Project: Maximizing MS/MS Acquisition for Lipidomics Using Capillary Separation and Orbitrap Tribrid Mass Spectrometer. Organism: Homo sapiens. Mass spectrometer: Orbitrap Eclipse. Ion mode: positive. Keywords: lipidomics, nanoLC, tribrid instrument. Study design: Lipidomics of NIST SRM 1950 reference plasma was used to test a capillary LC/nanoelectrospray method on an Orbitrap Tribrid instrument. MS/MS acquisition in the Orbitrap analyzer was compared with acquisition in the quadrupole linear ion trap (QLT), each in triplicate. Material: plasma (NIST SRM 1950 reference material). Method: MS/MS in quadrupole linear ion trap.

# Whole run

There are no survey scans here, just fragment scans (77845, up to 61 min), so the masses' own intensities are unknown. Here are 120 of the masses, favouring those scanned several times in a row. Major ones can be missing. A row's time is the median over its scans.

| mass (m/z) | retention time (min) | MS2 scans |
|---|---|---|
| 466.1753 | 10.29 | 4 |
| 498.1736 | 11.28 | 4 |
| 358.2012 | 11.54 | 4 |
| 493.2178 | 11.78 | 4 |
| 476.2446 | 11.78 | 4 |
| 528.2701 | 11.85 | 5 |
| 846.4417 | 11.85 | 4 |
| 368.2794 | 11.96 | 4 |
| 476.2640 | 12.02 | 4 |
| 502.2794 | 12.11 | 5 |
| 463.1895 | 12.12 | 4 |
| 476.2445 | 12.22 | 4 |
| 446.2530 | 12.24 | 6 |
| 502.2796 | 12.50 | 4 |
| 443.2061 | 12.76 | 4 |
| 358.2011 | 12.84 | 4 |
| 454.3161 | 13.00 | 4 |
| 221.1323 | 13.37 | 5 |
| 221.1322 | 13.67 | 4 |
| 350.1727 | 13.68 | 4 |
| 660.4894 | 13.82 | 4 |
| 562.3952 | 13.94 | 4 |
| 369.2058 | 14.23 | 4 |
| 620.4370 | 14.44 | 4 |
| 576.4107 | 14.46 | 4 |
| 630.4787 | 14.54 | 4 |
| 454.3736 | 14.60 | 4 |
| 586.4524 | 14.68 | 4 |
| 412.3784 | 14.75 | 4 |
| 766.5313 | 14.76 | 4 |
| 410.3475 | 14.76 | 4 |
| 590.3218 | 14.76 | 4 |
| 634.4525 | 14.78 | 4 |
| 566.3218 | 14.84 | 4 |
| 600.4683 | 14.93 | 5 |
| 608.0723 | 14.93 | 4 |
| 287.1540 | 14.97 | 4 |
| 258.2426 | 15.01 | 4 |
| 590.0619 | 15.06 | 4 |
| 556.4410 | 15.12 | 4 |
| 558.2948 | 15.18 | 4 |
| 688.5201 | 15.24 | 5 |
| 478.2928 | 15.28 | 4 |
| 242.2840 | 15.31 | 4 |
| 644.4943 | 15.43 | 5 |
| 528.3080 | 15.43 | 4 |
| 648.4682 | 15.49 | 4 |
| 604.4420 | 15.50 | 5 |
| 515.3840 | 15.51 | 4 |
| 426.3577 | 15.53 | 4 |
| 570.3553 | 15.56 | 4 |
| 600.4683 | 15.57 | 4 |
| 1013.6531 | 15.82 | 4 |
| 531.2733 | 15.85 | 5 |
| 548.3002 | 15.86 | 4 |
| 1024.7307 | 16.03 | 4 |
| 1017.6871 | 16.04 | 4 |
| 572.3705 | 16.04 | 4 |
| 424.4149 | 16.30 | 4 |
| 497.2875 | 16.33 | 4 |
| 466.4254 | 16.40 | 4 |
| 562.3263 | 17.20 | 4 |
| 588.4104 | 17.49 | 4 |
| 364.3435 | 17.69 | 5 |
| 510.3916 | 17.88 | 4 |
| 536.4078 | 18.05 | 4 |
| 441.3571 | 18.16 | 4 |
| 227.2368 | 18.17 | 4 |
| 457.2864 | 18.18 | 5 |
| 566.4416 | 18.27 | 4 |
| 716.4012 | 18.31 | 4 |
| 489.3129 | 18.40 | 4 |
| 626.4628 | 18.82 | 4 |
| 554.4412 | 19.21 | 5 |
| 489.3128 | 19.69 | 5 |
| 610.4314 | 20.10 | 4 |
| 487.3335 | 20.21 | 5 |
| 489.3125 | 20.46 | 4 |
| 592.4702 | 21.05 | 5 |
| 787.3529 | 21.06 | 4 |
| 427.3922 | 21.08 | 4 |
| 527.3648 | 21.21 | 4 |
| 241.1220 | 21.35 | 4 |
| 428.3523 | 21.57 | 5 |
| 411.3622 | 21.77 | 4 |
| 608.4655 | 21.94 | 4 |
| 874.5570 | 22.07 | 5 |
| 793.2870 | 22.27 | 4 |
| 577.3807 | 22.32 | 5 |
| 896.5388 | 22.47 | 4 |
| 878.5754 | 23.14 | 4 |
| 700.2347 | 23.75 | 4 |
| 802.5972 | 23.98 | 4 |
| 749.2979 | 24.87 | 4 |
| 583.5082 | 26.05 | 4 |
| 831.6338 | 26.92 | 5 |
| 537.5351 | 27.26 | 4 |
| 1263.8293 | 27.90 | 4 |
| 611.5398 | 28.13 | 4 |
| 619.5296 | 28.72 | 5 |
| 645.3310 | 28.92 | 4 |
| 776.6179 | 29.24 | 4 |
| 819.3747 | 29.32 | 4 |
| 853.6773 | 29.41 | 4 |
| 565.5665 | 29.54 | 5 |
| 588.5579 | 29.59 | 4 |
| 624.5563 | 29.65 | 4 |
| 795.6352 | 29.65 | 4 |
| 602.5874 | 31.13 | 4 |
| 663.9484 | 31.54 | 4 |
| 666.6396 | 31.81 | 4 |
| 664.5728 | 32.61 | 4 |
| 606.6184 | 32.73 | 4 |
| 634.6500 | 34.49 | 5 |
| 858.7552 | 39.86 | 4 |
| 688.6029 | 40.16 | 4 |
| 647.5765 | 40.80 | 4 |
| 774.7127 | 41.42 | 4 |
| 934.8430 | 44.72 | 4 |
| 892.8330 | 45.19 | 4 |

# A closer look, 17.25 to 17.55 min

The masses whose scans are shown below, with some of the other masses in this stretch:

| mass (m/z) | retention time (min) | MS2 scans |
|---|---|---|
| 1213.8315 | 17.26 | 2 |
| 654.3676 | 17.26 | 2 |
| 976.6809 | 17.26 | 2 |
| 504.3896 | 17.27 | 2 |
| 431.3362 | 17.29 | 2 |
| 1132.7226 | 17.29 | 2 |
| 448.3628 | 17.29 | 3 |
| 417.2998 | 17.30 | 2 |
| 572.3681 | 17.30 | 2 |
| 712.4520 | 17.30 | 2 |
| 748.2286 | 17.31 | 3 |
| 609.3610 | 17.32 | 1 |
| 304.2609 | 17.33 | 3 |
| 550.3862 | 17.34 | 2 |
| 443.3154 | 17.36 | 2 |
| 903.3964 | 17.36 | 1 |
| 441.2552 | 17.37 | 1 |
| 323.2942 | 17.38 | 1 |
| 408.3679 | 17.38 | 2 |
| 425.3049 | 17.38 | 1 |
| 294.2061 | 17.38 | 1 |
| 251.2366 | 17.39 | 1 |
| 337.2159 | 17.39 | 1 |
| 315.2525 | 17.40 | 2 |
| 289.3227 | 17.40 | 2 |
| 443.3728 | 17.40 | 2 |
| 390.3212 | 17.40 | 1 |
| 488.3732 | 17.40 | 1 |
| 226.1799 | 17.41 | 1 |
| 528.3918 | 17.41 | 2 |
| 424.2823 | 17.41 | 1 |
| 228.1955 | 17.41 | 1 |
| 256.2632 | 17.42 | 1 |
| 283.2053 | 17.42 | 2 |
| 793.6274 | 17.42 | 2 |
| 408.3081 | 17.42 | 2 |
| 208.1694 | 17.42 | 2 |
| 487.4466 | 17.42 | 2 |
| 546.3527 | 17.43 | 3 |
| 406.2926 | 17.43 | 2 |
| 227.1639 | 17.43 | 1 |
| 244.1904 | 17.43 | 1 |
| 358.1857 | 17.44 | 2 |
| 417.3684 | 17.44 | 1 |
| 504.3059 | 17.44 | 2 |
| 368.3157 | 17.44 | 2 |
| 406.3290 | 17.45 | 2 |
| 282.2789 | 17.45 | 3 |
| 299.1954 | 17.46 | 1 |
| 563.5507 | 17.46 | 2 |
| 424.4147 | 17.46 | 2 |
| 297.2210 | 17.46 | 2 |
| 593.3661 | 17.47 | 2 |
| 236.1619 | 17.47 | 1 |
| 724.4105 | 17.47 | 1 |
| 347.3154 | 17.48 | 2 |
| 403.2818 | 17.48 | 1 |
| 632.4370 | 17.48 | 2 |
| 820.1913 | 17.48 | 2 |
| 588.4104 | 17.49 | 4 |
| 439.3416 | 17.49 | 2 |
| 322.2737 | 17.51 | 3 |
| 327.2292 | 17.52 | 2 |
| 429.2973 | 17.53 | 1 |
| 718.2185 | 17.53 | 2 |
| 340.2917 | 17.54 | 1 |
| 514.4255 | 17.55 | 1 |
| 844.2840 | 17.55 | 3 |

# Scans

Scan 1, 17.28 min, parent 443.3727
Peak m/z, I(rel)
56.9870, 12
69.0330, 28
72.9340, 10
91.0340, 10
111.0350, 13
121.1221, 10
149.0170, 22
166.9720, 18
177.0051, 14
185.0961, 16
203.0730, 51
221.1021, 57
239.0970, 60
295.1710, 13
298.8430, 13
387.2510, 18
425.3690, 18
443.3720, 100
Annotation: No confident formula. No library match.

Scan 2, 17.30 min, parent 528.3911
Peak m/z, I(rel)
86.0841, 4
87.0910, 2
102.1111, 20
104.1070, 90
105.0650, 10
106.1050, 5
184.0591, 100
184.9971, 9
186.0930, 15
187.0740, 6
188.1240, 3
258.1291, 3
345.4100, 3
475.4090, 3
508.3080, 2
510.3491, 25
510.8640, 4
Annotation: No confident formula. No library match.

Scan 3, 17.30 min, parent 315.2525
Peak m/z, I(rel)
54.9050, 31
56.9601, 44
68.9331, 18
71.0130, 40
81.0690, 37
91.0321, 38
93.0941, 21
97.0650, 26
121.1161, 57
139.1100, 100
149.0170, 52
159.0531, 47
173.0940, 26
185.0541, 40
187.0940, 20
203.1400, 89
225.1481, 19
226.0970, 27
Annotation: No confident formula. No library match.

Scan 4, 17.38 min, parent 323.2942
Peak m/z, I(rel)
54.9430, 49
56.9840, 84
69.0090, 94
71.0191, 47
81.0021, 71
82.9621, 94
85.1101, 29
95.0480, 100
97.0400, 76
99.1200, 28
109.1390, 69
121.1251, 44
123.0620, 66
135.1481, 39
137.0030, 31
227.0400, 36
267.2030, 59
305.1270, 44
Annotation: No confident formula. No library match.

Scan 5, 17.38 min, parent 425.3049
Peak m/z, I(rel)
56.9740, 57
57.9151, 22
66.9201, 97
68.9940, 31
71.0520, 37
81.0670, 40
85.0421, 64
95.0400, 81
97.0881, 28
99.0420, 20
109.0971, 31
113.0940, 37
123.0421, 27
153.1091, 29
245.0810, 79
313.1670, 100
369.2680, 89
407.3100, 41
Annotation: Best ion formula, uncertain: C28H41O3+. This spectrum alone may not be enough to confirm it. Much of the strong signal is not assigned to this ion.

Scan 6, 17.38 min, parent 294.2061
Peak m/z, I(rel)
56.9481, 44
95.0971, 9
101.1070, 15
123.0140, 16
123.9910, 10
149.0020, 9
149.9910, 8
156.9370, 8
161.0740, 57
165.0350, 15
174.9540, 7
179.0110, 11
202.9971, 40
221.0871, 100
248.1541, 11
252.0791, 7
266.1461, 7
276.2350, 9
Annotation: Best ion formula, uncertain: C17H28NO3+. Much of the strong signal is not assigned to this ion.

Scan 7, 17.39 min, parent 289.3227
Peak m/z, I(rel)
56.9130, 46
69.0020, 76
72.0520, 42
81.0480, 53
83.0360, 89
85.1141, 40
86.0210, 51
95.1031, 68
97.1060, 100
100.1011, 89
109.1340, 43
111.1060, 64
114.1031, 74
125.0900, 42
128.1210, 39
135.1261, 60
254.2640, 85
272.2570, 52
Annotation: No confident formula. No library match.

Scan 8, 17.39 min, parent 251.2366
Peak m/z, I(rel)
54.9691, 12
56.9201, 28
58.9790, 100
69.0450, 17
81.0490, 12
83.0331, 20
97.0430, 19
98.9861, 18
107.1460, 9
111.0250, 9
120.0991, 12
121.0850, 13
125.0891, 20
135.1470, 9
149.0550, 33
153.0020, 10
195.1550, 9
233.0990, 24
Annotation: No confident formula. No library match.

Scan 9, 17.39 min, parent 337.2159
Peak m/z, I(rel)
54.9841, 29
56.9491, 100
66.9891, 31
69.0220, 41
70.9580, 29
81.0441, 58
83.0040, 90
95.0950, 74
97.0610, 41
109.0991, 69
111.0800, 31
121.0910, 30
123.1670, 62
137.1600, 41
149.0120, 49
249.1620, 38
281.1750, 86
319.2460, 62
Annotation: No confident formula. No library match.

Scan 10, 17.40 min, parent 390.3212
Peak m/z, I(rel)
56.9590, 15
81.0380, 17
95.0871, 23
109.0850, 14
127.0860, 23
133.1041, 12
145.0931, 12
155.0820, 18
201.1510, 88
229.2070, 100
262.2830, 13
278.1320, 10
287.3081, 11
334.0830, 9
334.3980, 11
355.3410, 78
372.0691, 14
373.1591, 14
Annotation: No confident formula. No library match.

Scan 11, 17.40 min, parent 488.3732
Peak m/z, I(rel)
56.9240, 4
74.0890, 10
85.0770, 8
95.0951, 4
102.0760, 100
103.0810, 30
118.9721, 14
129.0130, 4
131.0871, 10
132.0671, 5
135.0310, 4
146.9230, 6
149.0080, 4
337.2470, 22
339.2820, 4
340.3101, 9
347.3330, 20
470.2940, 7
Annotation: Best ion formula, uncertain: C30H50NO4+.

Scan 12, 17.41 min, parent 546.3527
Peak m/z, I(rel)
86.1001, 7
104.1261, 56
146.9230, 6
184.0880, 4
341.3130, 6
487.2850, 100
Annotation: Best ion formula, uncertain: C26H54NNaO7P+. Much of the strong signal is not assigned to this ion.

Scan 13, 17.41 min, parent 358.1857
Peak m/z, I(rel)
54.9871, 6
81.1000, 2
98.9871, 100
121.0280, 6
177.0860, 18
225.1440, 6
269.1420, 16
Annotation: Ion formula C17H28NO7+; adduct and structure open. This scan alone may not settle the call. Much of the strong signal is not assigned to this ion.

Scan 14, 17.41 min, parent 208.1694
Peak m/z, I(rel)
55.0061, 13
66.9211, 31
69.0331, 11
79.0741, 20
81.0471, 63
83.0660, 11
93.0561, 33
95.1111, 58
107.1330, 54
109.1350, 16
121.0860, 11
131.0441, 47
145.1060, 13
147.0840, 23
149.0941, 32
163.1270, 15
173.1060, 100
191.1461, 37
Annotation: Ion formula C13H22NO+; adduct and structure open. This scan alone may not settle the call. Much of the strong signal is not assigned to this ion.

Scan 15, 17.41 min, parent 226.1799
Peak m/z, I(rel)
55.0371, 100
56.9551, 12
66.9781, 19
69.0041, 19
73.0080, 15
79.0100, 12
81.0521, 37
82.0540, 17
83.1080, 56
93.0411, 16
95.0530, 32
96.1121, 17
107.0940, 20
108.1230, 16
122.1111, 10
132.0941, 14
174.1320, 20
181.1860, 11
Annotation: Best ion formula, uncertain: C13H24NO2+. Much of the strong signal is not assigned to this ion.

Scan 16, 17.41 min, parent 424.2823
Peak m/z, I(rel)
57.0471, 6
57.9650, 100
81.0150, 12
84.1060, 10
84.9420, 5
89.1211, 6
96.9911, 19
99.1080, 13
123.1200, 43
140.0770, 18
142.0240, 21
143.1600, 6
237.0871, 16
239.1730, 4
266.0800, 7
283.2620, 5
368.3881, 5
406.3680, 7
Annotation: Best ion formula, uncertain: C20H43NO6P+.

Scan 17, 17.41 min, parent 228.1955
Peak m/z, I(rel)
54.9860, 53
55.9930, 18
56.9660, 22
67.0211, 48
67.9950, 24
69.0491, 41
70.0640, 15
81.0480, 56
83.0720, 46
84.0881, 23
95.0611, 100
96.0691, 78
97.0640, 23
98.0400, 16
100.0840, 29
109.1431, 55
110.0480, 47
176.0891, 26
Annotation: Best ion formula, uncertain: C13H26NO2+. Much of the strong signal is not assigned to this ion.

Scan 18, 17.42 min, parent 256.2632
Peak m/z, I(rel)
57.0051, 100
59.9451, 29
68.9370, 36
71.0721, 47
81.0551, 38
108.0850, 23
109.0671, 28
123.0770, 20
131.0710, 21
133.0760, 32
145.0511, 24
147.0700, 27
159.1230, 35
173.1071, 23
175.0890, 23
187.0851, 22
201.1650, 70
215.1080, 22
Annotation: Best ion formula, uncertain: C16H34NO+. This scan alone may not settle the call. Much of the strong signal is not assigned to this ion.

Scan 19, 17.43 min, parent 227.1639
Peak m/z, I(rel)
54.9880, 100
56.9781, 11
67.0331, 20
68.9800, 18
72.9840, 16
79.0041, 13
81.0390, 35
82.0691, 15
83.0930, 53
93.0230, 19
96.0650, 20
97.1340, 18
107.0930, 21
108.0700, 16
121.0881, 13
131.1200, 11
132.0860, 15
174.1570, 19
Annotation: Ion formula C13H23O3+; adduct and structure open. This scan alone may not settle the call. Much of the strong signal is not assigned to this ion.

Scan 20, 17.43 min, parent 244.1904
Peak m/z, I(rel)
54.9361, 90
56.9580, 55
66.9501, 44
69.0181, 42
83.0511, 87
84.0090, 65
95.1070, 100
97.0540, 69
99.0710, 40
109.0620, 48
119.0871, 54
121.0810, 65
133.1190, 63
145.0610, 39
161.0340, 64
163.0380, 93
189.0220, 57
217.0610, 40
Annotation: Best ion formula, uncertain: C13H26NO3+. This scan alone may not settle the call. Much of the strong signal is not assigned to this ion.

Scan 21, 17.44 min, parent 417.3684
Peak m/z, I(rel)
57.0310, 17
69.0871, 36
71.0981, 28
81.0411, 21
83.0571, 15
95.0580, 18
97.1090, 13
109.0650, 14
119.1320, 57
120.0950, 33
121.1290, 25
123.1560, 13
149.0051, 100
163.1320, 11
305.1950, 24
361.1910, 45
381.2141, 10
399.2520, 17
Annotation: No confident formula. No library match.

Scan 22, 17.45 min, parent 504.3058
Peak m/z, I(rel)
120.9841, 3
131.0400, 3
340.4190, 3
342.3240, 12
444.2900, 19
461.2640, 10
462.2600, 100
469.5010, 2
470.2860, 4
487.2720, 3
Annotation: Best ion formula, uncertain: C23H48NNaO7P+.

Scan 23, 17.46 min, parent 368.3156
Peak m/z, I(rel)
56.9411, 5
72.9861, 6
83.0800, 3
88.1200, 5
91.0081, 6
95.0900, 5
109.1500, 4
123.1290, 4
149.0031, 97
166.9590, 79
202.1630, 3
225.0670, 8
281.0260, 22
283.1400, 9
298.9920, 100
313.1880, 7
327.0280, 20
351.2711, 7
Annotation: Ion formula C22H42NO3+; adduct and structure open. This scan alone may not settle the call. Much of the strong signal is not assigned to this ion.

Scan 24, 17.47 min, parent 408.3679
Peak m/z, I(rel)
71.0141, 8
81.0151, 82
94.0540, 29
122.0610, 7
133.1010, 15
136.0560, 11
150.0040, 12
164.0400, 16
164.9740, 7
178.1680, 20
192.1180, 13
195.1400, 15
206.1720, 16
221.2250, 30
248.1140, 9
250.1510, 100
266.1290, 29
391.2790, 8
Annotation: Best ion formula, uncertain: C22H50NO5+. This scan alone may not settle the call. Much of the strong signal is not assigned to this ion.

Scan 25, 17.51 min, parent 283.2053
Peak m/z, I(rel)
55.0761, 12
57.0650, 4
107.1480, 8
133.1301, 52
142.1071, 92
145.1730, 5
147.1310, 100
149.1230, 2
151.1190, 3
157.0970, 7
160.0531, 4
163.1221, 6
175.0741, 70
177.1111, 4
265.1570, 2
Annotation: Possibly a dimer of the ion at 142.1071. No confident formula. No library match.

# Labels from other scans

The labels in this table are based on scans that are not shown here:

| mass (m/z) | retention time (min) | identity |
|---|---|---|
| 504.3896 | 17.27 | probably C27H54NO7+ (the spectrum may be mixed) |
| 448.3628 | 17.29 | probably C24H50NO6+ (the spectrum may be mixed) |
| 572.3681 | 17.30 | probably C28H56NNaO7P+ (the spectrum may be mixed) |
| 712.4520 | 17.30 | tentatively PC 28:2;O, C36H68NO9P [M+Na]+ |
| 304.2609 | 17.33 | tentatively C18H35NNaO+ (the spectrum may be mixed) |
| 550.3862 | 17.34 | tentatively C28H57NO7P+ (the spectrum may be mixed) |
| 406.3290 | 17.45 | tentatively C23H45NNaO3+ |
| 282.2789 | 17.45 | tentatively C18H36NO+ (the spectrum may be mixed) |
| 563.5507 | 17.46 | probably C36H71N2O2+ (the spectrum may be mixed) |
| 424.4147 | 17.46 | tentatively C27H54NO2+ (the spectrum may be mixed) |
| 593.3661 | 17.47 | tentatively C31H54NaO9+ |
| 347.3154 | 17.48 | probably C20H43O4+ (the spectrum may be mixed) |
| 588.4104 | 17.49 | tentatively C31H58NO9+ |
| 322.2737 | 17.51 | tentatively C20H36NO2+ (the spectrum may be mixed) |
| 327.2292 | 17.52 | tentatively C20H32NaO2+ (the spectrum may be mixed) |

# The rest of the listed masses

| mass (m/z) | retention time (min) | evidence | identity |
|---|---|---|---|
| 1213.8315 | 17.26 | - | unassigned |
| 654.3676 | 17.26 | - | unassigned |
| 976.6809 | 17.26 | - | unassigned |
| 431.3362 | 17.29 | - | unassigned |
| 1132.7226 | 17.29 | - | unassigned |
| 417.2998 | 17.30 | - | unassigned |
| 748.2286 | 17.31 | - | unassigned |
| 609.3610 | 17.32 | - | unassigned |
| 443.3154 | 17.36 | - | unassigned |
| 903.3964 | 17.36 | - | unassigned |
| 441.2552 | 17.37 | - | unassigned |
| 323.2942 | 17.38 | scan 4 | unassigned |
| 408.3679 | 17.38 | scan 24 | tentatively C22H50NO5+ (the spectrum may be mixed) |
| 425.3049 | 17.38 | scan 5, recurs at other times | tentatively C28H41O3+ (the spectrum may be mixed) (perhaps background, or a peak's tail) |
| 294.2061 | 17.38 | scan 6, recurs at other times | tentatively C17H28NO3+ (the spectrum may be mixed) (perhaps background, or a peak's tail) |
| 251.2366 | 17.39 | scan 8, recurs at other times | unassigned (perhaps background, or a peak's tail) |
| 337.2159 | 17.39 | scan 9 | unassigned |
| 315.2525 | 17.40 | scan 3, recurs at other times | unassigned (perhaps background, or a peak's tail) |
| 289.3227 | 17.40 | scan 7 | unassigned |
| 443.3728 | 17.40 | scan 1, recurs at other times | unassigned (perhaps background, or a peak's tail) |
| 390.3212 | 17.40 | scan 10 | unassigned |
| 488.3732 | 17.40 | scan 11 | tentatively C30H50NO4+ |
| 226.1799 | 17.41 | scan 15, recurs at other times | tentatively C13H24NO2+ (the spectrum may be mixed) (perhaps background, or a peak's tail) |
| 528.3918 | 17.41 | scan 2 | unassigned |
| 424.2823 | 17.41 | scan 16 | tentatively C20H43NO6P+ |
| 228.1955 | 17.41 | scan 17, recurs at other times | tentatively C13H26NO2+ (the spectrum may be mixed) (perhaps background, or a peak's tail) |
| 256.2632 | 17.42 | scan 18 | tentatively C16H34NO+ (the spectrum may be mixed) |
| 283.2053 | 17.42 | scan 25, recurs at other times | unassigned (perhaps background, or a peak's tail) |
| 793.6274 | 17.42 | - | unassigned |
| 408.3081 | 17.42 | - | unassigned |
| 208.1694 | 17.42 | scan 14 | probably C13H22NO+ (the spectrum may be mixed) |
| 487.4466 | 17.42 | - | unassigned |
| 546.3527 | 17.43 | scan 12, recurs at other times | tentatively C26H54NNaO7P+ (the spectrum may be mixed) (perhaps background, or a peak's tail) |
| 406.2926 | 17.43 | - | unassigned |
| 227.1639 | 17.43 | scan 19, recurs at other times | probably C13H23O3+ (the spectrum may be mixed) (perhaps background, or a peak's tail) |
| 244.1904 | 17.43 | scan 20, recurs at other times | tentatively C13H26NO3+ (the spectrum may be mixed) (perhaps background, or a peak's tail) |
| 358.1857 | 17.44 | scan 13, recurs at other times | probably C17H28NO7+ (the spectrum may be mixed) (perhaps background, or a peak's tail) |
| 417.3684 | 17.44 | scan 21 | unassigned |
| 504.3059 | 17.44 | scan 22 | tentatively C23H48NNaO7P+ |
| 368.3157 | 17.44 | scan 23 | probably C22H42NO3+ (the spectrum may be mixed) |
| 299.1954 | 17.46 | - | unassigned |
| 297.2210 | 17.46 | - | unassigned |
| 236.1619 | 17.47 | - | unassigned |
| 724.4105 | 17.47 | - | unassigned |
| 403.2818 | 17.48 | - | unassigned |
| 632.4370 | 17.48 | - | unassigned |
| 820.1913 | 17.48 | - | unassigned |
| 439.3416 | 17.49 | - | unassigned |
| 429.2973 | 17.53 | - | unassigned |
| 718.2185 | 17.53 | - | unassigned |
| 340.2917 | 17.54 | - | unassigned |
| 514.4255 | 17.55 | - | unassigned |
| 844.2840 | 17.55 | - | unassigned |